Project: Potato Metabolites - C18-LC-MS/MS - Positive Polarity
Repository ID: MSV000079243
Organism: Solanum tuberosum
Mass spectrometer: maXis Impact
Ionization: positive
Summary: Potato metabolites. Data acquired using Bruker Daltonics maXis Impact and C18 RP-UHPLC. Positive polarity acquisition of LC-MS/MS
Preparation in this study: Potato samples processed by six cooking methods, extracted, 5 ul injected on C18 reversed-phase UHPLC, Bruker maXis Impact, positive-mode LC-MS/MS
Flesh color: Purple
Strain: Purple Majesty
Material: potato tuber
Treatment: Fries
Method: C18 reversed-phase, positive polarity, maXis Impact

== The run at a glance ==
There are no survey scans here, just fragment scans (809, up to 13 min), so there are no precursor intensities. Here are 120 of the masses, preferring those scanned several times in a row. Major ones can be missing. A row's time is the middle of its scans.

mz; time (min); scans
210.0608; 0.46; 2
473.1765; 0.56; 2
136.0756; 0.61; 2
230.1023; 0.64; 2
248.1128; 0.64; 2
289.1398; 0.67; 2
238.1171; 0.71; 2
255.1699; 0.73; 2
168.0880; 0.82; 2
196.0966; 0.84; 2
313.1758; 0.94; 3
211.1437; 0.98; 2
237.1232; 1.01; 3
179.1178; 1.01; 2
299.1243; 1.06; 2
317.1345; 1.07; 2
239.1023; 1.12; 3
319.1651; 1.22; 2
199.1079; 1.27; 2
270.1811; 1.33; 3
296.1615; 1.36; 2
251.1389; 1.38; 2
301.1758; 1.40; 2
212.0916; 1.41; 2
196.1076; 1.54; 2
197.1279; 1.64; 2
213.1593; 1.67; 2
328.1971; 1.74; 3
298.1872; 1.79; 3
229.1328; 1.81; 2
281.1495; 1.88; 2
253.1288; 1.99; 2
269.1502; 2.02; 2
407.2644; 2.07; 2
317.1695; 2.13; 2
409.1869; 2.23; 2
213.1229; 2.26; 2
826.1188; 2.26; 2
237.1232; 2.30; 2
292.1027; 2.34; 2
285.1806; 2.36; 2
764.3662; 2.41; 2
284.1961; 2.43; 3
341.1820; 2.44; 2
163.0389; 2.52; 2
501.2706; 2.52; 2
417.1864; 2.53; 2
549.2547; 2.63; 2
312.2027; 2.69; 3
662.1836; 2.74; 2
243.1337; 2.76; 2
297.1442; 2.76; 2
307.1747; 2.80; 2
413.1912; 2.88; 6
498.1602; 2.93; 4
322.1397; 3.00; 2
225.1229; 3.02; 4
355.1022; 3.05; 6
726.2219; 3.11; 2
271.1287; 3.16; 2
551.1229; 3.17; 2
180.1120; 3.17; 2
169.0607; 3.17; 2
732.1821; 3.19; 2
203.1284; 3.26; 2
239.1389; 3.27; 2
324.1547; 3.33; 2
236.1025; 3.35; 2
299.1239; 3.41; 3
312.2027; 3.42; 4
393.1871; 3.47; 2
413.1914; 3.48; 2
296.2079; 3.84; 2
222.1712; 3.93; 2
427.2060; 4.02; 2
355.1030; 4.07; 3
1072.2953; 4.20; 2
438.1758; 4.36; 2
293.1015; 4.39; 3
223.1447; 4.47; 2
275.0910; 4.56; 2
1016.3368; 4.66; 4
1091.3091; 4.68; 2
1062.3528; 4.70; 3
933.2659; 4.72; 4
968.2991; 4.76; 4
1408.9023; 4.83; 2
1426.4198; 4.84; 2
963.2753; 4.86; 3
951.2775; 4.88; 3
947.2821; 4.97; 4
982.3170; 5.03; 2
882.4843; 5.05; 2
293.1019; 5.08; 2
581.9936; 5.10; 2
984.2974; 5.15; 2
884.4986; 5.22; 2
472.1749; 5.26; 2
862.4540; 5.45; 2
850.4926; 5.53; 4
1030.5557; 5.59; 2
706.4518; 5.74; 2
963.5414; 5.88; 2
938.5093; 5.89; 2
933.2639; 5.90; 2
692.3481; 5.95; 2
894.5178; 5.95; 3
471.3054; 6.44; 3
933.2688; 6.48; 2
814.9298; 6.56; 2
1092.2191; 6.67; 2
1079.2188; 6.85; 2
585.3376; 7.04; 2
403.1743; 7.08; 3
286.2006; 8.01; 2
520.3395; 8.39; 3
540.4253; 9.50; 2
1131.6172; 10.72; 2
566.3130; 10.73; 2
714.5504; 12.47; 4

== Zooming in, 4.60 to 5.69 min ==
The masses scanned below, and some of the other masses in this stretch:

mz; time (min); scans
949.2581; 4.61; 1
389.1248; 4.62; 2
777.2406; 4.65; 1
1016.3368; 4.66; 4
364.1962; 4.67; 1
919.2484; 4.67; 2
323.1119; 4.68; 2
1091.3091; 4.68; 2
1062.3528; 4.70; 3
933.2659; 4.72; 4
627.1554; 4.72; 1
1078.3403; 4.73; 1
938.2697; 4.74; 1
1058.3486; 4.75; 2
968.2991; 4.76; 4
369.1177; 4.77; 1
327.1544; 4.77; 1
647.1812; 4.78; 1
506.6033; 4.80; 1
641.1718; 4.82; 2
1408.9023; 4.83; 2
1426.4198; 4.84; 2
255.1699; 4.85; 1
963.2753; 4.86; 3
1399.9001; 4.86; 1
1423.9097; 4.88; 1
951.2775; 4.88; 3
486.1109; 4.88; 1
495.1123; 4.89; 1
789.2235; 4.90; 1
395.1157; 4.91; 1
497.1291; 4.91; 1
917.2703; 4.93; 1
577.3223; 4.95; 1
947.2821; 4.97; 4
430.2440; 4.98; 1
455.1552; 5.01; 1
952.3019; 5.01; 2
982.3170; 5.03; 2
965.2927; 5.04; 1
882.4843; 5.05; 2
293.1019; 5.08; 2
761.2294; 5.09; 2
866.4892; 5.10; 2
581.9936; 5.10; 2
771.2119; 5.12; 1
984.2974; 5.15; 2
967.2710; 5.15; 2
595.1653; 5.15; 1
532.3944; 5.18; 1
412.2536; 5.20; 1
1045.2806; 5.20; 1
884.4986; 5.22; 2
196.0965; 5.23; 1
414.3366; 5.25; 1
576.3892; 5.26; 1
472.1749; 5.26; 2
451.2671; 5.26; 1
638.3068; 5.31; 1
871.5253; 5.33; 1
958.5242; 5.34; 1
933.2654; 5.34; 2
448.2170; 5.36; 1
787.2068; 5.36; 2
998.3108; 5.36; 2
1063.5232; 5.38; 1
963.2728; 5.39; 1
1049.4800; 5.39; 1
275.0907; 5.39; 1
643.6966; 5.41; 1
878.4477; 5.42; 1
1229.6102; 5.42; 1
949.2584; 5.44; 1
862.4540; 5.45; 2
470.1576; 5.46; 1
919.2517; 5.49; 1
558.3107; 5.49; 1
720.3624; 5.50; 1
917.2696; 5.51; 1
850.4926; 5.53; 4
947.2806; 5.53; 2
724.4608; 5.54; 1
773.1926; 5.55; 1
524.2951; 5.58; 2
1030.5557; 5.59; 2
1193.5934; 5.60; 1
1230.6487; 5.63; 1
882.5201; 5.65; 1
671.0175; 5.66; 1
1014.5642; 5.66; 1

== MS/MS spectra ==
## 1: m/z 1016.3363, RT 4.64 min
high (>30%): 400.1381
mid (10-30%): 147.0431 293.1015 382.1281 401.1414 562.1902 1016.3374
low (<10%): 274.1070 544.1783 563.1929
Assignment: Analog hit: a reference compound | COc1cc(-c2[o+]c3cccc(OC4OC(CO)C(O)C(O)C4O)c3cc2OC2OC(COC3OC(C)C(OC(=O)C=Cc4ccc(O)cc4)C(O)C3O)C(O)C(O)C2O)cc(O)c1O | [M]+ | delta +99.0684 | +C5H9NO. (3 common, 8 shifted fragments) That gives C48H58NO23+. The formula is firmer than the structure.
Peak formulas, by exact mass:
147.0431 = C9H7O2+
293.1015 = C15H17O6+
400.1381 = C21H22NO7+
562.1902 = C27H32NO12+
1016.3374 = precursor

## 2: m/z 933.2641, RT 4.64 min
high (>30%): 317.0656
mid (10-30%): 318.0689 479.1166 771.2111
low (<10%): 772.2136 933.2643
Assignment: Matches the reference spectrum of Petunidin-3-coumaroyl rutinoside-5-glucoside. Formula C43H49O23, ion [M]+, structure COc1cc(-c2[o+]c3cc(O)cc(OC4OC(CO)C(O)C(O)C4O)c3cc2OC2OC(COC3OC(C)C(OC(=O)C=Cc4ccc(O)cc4)C(O)C3O)C(O)C(O)C2O)cc(O)c1O. Isomers are not excluded. Class: Flavonoids.
Peak formulas, by exact mass:
317.0656 = C16H13O7+
479.1166 = C22H23O12+
771.2111 = C37H39O18+
933.2643 = precursor

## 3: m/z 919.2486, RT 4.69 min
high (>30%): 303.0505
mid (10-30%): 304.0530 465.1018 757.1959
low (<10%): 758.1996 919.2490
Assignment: Ion formula C42H47O23+; adduct and structure open. Confidence 0.99. Likely class: Flavonoids.
Peak formulas, by exact mass:
303.0505 = C15H11O7+
465.1018 = C21H21O12+
757.1959 = C36H37O18+
919.2490 = precursor

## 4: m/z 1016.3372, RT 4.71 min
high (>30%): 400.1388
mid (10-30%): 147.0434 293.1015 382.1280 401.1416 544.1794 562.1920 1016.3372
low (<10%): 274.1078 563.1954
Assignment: Level 3: related to the [M]+ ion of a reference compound, COc1cc(-c2[o+]c3cccc(OC4OC(CO)C(O)C(O)C4O)c3cc2OC2OC(COC3OC(C)C(OC(=O)C=Cc4ccc(O)cc4)C(O)C3O)C(O)C(O)C2O)cc(O)c1O, with +C5H9NO (+99.0684 Da). (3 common, 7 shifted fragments) That gives C48H58NO23+. Treat the relationship as a lead only.
Peak formulas, by exact mass:
147.0434 = C9H7O2+
293.1015 = C15H17O6+
400.1388 = C21H22NO7+
562.1920 = C27H32NO12+
1016.3372 = precursor

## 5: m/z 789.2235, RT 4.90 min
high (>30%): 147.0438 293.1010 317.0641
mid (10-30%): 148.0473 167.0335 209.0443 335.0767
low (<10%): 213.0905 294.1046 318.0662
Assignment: Ion C37H41O19+, likely [M+H]+ of C37H40O19; structure open. Confidence 0.96. Likely class: Flavonoids.
Peak formulas, by exact mass:
147.0438 = C9H7O2+
167.0335 = C8H7O4+
209.0443 = C10H9O5+
213.0905 = C14H13O2+
293.1010 = C15H17O6+
317.0641 = C16H13O7+
335.0767 = C16H15O8+

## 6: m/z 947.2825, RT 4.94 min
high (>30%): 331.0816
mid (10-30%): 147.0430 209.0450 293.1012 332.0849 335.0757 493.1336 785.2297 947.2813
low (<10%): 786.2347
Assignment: Ion formula C44H51O23+; adduct and structure open. Confidence 0.99. Likely class: Flavonoids.
Peak formulas, by exact mass:
147.0430 = C9H7O2+
209.0450 = C10H9O5+
293.1012 = C15H17O6+
331.0816 = C17H15O7+
335.0757 = C16H15O8+
493.1336 = C23H25O12+
947.2813 = precursor

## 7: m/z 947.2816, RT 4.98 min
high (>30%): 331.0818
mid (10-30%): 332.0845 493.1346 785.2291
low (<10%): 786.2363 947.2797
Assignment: Ion formula C44H51O23+; adduct and structure open. Confidence 0.99. Likely class: Flavonoids.
Peak formulas, by exact mass:
331.0818 = C17H15O7+
493.1346 = C23H25O12+
785.2291 = C38H41O18+
947.2797 = precursor

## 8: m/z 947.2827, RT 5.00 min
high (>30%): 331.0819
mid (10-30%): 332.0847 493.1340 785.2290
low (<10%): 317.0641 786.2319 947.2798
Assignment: Ion formula C44H51O23+; adduct and structure open. Confidence 0.99. Likely class: Flavonoids.
Peak formulas, by exact mass:
317.0641 = C16H13O7+
331.0819 = C17H15O7+
493.1340 = C23H25O12+
785.2290 = C38H41O18+
947.2798 = precursor

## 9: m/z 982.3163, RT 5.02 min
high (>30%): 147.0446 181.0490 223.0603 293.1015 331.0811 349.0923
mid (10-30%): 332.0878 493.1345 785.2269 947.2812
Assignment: Ion formula C44H56NO24+; adduct and structure open. This ion alone may not settle the call. Confidence 0.90.
Peak formulas, by exact mass:
147.0446 = C9H7O2+
181.0490 = C9H9O4+
223.0603 = C11H11O5+
293.1015 = C15H17O6+
331.0811 = C17H15O7+
332.0878 = C17H16O7+•
349.0923 = C17H17O8+
493.1345 = C23H25O12+
785.2269 = C38H41O18+
947.2812 = C44H51O23+

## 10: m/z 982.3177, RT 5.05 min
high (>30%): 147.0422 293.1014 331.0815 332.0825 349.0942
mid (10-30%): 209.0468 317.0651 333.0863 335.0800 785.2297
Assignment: Ion formula C44H56NO24+; adduct and structure open. This ion alone may not settle the call. Confidence 0.91.
Peak formulas, by exact mass:
209.0468 = C13H7NO2+•
293.1014 = C15H17O6+
317.0651 = C16H13O7+
331.0815 = C17H15O7+
335.0800 = C9H19O13+
349.0942 = C20H15NO5+•

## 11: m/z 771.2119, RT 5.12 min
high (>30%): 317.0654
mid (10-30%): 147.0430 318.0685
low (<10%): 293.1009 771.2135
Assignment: Ion formula C37H39O18+; adduct and structure open. Confidence 1.00.
Peak formulas, by exact mass:
147.0430 = C9H7O2+
293.1009 = C15H17O6+
317.0654 = C16H13O7+
771.2135 = precursor

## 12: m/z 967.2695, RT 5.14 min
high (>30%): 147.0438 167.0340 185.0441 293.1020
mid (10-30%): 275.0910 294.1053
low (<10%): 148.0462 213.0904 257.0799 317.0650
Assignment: Ion formula probably C43H51O25+. This spectrum alone may not be enough to confirm it. Confidence 0.51.
Peak formulas, by exact mass:
147.0438 = C9H7O2+
167.0340 = C8H7O4+
185.0441 = C8H9O5+
213.0904 = C14H13O2+
257.0799 = C15H13O4+
275.0910 = C15H15O5+
293.1020 = C15H17O6+
317.0650 = C16H13O7+

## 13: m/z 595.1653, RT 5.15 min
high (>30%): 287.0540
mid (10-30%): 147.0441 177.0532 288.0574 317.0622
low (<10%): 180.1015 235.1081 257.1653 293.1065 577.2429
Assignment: Ion formula C27H31O15+; adduct and structure open. Confidence 1.00.
Peak formulas, by exact mass:
147.0441 = C9H7O2+
177.0532 = C10H9O3+
287.0540 = C15H11O6+

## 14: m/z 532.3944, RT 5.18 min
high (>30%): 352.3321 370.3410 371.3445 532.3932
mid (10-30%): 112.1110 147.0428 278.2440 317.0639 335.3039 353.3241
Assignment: Mass differences fit C6H10O5 to 370.3410, C6H12O6 to 352.3321.

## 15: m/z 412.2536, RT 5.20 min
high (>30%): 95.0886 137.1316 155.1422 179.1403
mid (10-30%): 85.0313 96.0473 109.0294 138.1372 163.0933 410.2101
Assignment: By mass alone: 137.1316 C10H17+.

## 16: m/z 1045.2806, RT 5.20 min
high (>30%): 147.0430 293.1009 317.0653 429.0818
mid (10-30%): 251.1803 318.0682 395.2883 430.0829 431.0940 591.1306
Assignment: Ion formula C48H53O26+; adduct and structure open. Confidence 0.94.
Peak formulas, by exact mass:
147.0430 = C9H7O2+
293.1009 = C15H17O6+
317.0653 = C16H13O7+
429.0818 = C21H17O10+
431.0940 = C21H19O10+
591.1306 = C27H27O15+

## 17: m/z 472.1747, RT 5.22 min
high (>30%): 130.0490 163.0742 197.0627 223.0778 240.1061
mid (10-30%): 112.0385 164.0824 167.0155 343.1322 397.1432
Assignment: [M+H]+ of C20H29N3O8S; a weak lead is CC(C)(C)c1cc(O)c(SCC(NC(=O)CCC(N)C(=O)O)C(=O)NCC(=O)O)cc1O or something close to it. Confidence 0.51. Likely class: Carboxylic acids and derivatives.
Ranked candidates for C20H29N3O8S [M+H]+:
0.12 CC(C)(C)c1cc(O)c(SCC(NC(=O)CCC(N)C(=O)O)C(=O)NCC(=O)O)cc1O
0.88 not listed
Peak formulas, by exact mass:
112.0385 = C5H6NO2+
130.0490 = C5H8NO3+
163.0742 = C10H11O2+
164.0824 = C10H12O2+•
167.0155 = C8H7O2S+
197.0627 = C10H13O2S+
223.0778 = C12H15O2S+
240.1061 = C8H18NO7+
343.1322 = C15H23N2O5S+
397.1432 = C18H25N2O6S+

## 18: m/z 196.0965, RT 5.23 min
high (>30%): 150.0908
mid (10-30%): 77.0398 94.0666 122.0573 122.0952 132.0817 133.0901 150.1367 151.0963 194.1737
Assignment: Ion C10H14NO3+, likely [M+H]+ of C10H13NO3; structure open.

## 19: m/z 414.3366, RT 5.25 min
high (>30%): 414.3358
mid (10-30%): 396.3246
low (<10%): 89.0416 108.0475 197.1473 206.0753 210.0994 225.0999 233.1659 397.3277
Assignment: Ion formula C27H44NO2+; adduct and structure open. Confidence 0.92.
Peak formulas, by exact mass:
396.3246 = C27H42NO+
414.3358 = precursor

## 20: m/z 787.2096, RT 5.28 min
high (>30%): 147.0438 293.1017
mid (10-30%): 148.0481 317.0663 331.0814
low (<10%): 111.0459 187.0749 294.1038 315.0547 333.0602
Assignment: Ion formula probably C37H39O19+. Confidence 0.82.
Peak formulas, by exact mass:
147.0438 = C9H7O2+
187.0749 = C12H11O2+
293.1017 = C15H17O6+
315.0547 = C9H15O12+
317.0663 = C16H13O7+
331.0814 = C17H15O7+
333.0602 = C16H13O8+

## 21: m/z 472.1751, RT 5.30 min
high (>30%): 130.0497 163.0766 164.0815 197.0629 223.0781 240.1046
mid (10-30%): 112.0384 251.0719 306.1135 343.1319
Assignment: [M+H]+ of C20H29N3O8S; a weak lead is CC(C)(C)c1cc(O)c(SCC(NC(=O)CCC(N)C(=O)O)C(=O)NCC(=O)O)cc1O or something close to it. Confidence 0.50. Likely class: Carboxylic acids and derivatives.
Ranked candidates for C20H29N3O8S [M+H]+:
0.11 CC(C)(C)c1cc(O)c(SCC(NC(=O)CCC(N)C(=O)O)C(=O)NCC(=O)O)cc1O
0.89 not listed
Peak formulas, by exact mass:
112.0384 = C5H6NO2+
130.0497 = C5H8NO3+
164.0815 = C8H10N3O+
197.0629 = C10H13O2S+
223.0781 = C12H15O2S+
240.1046 = C12H18NO2S+
306.1135 = C16H20NO3S+
343.1319 = C15H23N2O5S+

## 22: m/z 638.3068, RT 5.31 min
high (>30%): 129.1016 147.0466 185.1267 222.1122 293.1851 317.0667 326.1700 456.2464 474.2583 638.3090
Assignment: Ion C34H44N3O9+, likely [M+H]+ of C34H43N3O9; structure open. Confidence 0.75.
Ranked candidates for C34H43N3O9 [M+H]+:
0.38 O=C(CCc1ccc(O)c(O)c1)NCCCCN(CCCNC(=O)CCc1ccc(O)c(O)c1)C(=O)CCc1ccc(O)c(O)c1
0.05 O=C(CCc1ccc(O)c(O)c1)NCCCN(CCCCNC(=O)CCc1cc(O)ccc1O)C(=O)CCc1ccc(O)c(O)c1 (in silico)
0.57 not listed
Peak formulas, by exact mass:
129.1016 = C6H13N2O+
222.1122 = C12H16NO3+
293.1851 = C16H25N2O3+
317.0667 = C19H11NO4+•
326.1700 = C15H24N3O5+
456.2464 = C25H34N3O5+
474.2583 = C25H36N3O6+
638.3090 = precursor

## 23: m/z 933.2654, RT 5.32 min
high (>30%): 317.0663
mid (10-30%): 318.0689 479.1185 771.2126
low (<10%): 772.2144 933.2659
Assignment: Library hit: Petunidin-3-coumaroyl rutinoside-5-glucoside; C43H49O23; [M]+; COc1cc(-c2[o+]c3cc(O)cc(OC4OC(CO)C(O)C(O)C4O)c3cc2OC2OC(COC3OC(C)C(OC(=O)C=Cc4ccc(O)cc4)C(O)C3O)C(O)C(O)C2O)cc(O)c1O. Isomers are not excluded. Class: Flavonoids.
Peak formulas, by exact mass:
317.0663 = C16H13O7+
479.1185 = C22H23O12+
771.2126 = C37H39O18+
933.2659 = precursor

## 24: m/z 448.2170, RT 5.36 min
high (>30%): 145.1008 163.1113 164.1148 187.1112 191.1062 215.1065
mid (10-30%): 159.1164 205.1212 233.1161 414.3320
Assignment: Ion C20H34NO10+, likely [M+NH4]+ of C20H30O10; structure open. Confidence 0.75.
Peak formulas, by exact mass:
145.1008 = C11H13+
159.1164 = C12H15+
163.1113 = C11H15O+
187.1112 = C13H15O+
191.1062 = C12H15O2+
205.1212 = C13H17O2+
215.1065 = C14H15O2+
233.1161 = C14H17O3+

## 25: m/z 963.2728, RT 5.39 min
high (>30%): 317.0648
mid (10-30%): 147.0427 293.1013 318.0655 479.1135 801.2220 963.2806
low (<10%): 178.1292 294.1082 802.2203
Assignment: [M]+ of C44H51O24; a weak lead is COc1cc(C=CC(=O)OC2C(C)OC(OCC3OC(Oc4cc5c(OC6OC(CO)C(O)C(O)C6O)cc(O)cc5[o+]c4-c4cc(O)c(O)c(OC)c4)C(O)C(O)C3O)C(O)C2O)ccc1O or something close to it. Confidence 0.52. Likely class: Flavonoids.
Ranked candidates for C44H51O24 [M]+:
0.32 COc1cc(C=CC(=O)OC2C(C)OC(OCC3OC(Oc4cc5c(OC6OC(CO)C(O)C(O)C6O)cc(O)cc5[o+]c4-c4cc(O)c(O)c(OC)c4)C(O)C(O)C3O)C(O)C2O)ccc1O
0.04 COc1ccc(C=CC(=O)OC2C(C)OC(OCC3OC(Oc4cc5c(OC6OC(CO)C(O)C(O)C6O)cc(O)cc5[o+]c4-c4cc(O)c(O)c(OC)c4)C(O)C(O)C3O)C(O)C2O)cc1O
0.04 COc1cc(C=CC(=O)OC2C(O)C(C)OC(OC3C(CO)OC(Oc4cc5c(OC6OC(CO)C(O)C(O)C6O)cc(O)cc5[o+]c4-c4cc(O)c(O)c(OC)c4)C(O)C3O)C2O)ccc1O
0.60 not listed
Peak formulas, by exact mass:
147.0427 = C9H7O2+
293.1013 = C15H17O6+
317.0648 = C16H13O7+
479.1135 = C29H19O7+
801.2220 = C38H41O19+
963.2806 = precursor

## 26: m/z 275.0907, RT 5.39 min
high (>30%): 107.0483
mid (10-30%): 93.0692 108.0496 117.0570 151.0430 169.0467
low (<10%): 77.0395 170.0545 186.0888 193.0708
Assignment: Ion formula C15H15O5+; adduct and structure open. Confidence 0.95.
Ranked candidates for C15H14O5 [M+H]+:
0.25 phloretin, O=C(CCc1ccc(O)cc1)c1c(O)cc(O)cc1O
0.75 not listed
Peak formulas, by exact mass:
93.0692 = C7H9+
107.0483 = C7H7O+

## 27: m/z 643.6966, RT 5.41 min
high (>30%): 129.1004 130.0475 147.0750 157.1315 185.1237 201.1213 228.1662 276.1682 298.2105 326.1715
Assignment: Unknown.

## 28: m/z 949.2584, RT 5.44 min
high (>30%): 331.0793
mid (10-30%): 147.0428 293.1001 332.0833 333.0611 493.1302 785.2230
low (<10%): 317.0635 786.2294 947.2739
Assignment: Ion formula probably C43H49O24+. Confidence 0.50.
Peak formulas, by exact mass:
147.0428 = C9H7O2+
293.1001 = C15H17O6+
317.0635 = C16H13O7+
331.0793 = C17H15O7+
333.0611 = C16H13O8+
785.2230 = C38H41O18+

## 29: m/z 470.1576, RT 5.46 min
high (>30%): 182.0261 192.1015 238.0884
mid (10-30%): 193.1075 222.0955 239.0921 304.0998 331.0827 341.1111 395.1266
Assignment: Ion C20H28N3O8S+, likely [M+H]+ of C20H27N3O8S; structure open. Confidence 0.76. Likely class: Carboxylic acids and derivatives.
Peak formulas, by exact mass:
182.0261 = C8H8NO2S+
192.1015 = C11H14NO2+
222.0955 = C8H16NO6+
238.0884 = C12H16NO2S+
304.0998 = C16H18NO3S+
331.0827 = C14H19O7S+
341.1111 = C18H17N2O5+
395.1266 = C18H23N2O6S+

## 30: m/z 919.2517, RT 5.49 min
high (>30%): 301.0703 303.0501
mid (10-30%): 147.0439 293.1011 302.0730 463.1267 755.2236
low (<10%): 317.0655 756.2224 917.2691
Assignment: Ion formula probably C42H47O23+. Confidence 0.83. Likely class: Flavonoids.
Peak formulas, by exact mass:
147.0439 = C9H7O2+
293.1011 = C15H17O6+
301.0703 = C16H13O6+
303.0501 = C15H11O7+
317.0655 = C16H13O7+
463.1267 = C15H27O16+

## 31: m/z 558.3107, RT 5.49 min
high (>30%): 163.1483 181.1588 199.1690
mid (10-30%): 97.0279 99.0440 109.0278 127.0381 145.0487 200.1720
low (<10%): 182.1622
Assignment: Ion C24H48NO13+, likely [M+NH4]+ of C24H44O13; structure open. Confidence 0.94.
Peak formulas, by exact mass:
97.0279 = C5H5O2+
99.0440 = C5H7O2+
109.0278 = C6H5O2+
127.0381 = C6H7O3+
145.0487 = C6H9O4+
163.1483 = C12H19+
181.1588 = C12H21O+
199.1690 = C12H23O2+

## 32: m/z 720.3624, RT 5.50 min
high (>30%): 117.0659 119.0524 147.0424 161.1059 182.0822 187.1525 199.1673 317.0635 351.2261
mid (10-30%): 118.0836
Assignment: Ion formula probably C30H58NO18+. A better scan would help confirm this.

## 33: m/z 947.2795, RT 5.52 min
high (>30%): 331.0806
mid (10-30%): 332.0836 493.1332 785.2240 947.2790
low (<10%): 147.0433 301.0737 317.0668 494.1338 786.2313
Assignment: [M]+ of C44H51O23; a weak lead is Malvidin-3-(p-coumaroyl)-rutinoside-5-glucoside, COc1cc(-c2[o+]c3cc(O)cc(OC4OC(CO)C(O)C(O)C4O)c3cc2OC2OC(COC3OC(C)C(OC(=O)C=Cc4ccc(O)cc4)C(O)C3O)C(O)C(O)C2O)cc(OC)c1O or something close to it. Confidence 0.51. Likely class: Flavonoids.
Peak formulas, by exact mass:
147.0433 = C9H7O2+
331.0806 = C17H15O7+
493.1332 = C23H25O12+
785.2240 = C38H41O18+
947.2790 = precursor

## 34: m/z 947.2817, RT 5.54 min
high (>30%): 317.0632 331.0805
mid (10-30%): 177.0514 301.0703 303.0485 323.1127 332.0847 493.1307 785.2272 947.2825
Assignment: Ion formula C44H51O23+; adduct and structure open. Confidence 0.99. Likely class: Flavonoids.
Peak formulas, by exact mass:
301.0703 = C16H13O6+
303.0485 = C15H11O7+
317.0632 = C16H13O7+
323.1127 = C16H19O7+
331.0805 = C17H15O7+
493.1307 = C23H25O12+
785.2272 = C38H41O18+
947.2825 = precursor

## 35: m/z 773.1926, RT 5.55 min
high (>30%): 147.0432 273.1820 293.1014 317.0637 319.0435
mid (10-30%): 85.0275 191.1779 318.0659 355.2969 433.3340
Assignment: Ion formula probably C36H37O19+.

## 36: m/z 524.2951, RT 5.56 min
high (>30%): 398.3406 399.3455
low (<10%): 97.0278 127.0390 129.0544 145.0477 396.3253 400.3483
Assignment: Ranked ion formulas (unconfirmed): C28H47NO4PS+, score 0.10.

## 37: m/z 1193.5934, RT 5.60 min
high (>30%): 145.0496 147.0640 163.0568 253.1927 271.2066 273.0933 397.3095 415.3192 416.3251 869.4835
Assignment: Mass differences fit C12H20O10 to 869.4835.

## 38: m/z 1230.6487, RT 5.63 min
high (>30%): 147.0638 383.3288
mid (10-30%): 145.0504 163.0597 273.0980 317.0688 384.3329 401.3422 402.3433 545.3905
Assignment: By mass alone: 145.0504 C7H5N4+.

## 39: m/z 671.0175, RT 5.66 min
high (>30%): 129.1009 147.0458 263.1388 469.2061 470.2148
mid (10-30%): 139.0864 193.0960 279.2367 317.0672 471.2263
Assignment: By mass alone: 139.0864 C7H11N2O+.

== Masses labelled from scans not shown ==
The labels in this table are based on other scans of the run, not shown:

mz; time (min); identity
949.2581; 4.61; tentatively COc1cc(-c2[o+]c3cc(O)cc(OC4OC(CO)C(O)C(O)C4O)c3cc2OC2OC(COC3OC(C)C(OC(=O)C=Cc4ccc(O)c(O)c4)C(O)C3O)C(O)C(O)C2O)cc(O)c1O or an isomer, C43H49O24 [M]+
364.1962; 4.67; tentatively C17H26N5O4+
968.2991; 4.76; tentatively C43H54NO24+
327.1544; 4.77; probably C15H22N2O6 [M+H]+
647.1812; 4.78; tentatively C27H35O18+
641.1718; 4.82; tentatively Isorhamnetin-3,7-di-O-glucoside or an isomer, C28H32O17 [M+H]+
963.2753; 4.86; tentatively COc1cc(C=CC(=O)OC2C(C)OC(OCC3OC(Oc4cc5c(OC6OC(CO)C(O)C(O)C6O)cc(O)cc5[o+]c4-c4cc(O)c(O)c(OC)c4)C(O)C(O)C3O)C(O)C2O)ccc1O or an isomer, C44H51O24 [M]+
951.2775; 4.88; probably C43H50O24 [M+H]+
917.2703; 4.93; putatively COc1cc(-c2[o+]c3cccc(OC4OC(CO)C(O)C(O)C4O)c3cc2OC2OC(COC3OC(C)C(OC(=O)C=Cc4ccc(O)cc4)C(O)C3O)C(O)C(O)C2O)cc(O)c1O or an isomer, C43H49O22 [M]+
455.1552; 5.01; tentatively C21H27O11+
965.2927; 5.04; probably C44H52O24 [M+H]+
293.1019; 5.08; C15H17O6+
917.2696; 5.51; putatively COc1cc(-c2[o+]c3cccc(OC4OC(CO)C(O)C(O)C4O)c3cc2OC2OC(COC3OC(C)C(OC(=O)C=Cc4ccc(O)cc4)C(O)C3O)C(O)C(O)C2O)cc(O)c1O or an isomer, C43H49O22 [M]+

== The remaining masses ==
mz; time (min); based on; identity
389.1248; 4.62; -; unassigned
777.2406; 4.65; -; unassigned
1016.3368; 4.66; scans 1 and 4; C48H58NO23+
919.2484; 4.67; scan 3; C42H47O23+
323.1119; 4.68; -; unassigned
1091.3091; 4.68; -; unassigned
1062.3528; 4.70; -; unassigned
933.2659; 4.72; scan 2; putatively Petunidin-3-coumaroyl rutinoside-5-glucoside or an isomer, C43H49O23 [M]+
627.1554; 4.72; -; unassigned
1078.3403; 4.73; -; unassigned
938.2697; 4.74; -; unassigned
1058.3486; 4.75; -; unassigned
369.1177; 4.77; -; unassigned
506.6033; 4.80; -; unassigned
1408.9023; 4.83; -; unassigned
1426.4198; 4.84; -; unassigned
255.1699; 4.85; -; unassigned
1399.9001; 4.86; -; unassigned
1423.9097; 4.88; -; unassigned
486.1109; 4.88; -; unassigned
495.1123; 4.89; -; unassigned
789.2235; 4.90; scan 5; probably C37H40O19 [M+H]+
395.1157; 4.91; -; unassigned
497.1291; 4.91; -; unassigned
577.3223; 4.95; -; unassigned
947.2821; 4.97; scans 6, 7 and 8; C44H51O23+
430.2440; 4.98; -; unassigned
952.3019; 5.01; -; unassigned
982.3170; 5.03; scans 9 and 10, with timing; probably [M+NH4]+ of the molecule that gives 965.2927 (C44H52O24)
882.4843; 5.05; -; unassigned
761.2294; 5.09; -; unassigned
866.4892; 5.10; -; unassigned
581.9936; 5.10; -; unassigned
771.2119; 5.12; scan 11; C37H39O18+
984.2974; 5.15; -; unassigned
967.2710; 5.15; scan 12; tentatively C43H51O25+
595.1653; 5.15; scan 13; C27H31O15+
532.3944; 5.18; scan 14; unassigned
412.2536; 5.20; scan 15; unassigned
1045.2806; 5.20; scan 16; C48H53O26+
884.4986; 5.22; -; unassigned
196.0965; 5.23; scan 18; probably C10H13NO3 [M+H]+
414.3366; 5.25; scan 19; C27H44NO2+
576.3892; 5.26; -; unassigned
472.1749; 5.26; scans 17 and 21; tentatively CC(C)(C)c1cc(O)c(SCC(NC(=O)CCC(N)C(=O)O)C(=O)NCC(=O)O)cc1O or an isomer, C20H29N3O8S [M+H]+
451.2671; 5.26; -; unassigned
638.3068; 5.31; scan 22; probably C34H43N3O9 [M+H]+
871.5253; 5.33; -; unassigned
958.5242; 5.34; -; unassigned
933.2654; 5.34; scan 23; putatively Petunidin-3-coumaroyl rutinoside-5-glucoside or an isomer, C43H49O23 [M]+
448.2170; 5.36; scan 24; probably C20H30O10 [M+NH4]+
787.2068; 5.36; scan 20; tentatively C37H39O19+
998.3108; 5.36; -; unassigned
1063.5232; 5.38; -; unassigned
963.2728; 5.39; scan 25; tentatively COc1cc(C=CC(=O)OC2C(C)OC(OCC3OC(Oc4cc5c(OC6OC(CO)C(O)C(O)C6O)cc(O)cc5[o+]c4-c4cc(O)c(O)c(OC)c4)C(O)C(O)C3O)C(O)C2O)ccc1O or an isomer, C44H51O24 [M]+
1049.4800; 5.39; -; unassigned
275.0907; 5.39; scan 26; C15H15O5+
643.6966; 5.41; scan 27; unassigned
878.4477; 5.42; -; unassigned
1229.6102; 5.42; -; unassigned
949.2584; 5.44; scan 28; tentatively C43H49O24+
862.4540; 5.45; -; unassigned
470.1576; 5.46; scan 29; probably C20H27N3O8S [M+H]+
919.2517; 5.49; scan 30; tentatively C42H47O23+
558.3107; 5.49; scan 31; probably C24H44O13 [M+NH4]+
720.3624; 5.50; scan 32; tentatively C30H58NO18+
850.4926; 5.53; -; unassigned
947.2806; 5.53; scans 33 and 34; tentatively Malvidin-3-(p-coumaroyl)-rutinoside-5-glucoside or an isomer, C44H51O23 [M]+
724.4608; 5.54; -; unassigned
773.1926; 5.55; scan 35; tentatively C36H37O19+
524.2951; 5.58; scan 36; unassigned
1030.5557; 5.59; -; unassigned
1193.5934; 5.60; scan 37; unassigned
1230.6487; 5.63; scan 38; unassigned
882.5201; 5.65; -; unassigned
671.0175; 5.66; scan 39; unassigned
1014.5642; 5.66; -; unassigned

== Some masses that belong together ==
- At 5.04 min, 2 masses probably come from one molecule, C44H52O24: 965.2927 [M+H]+ and 982.3170 [M+NH4]+.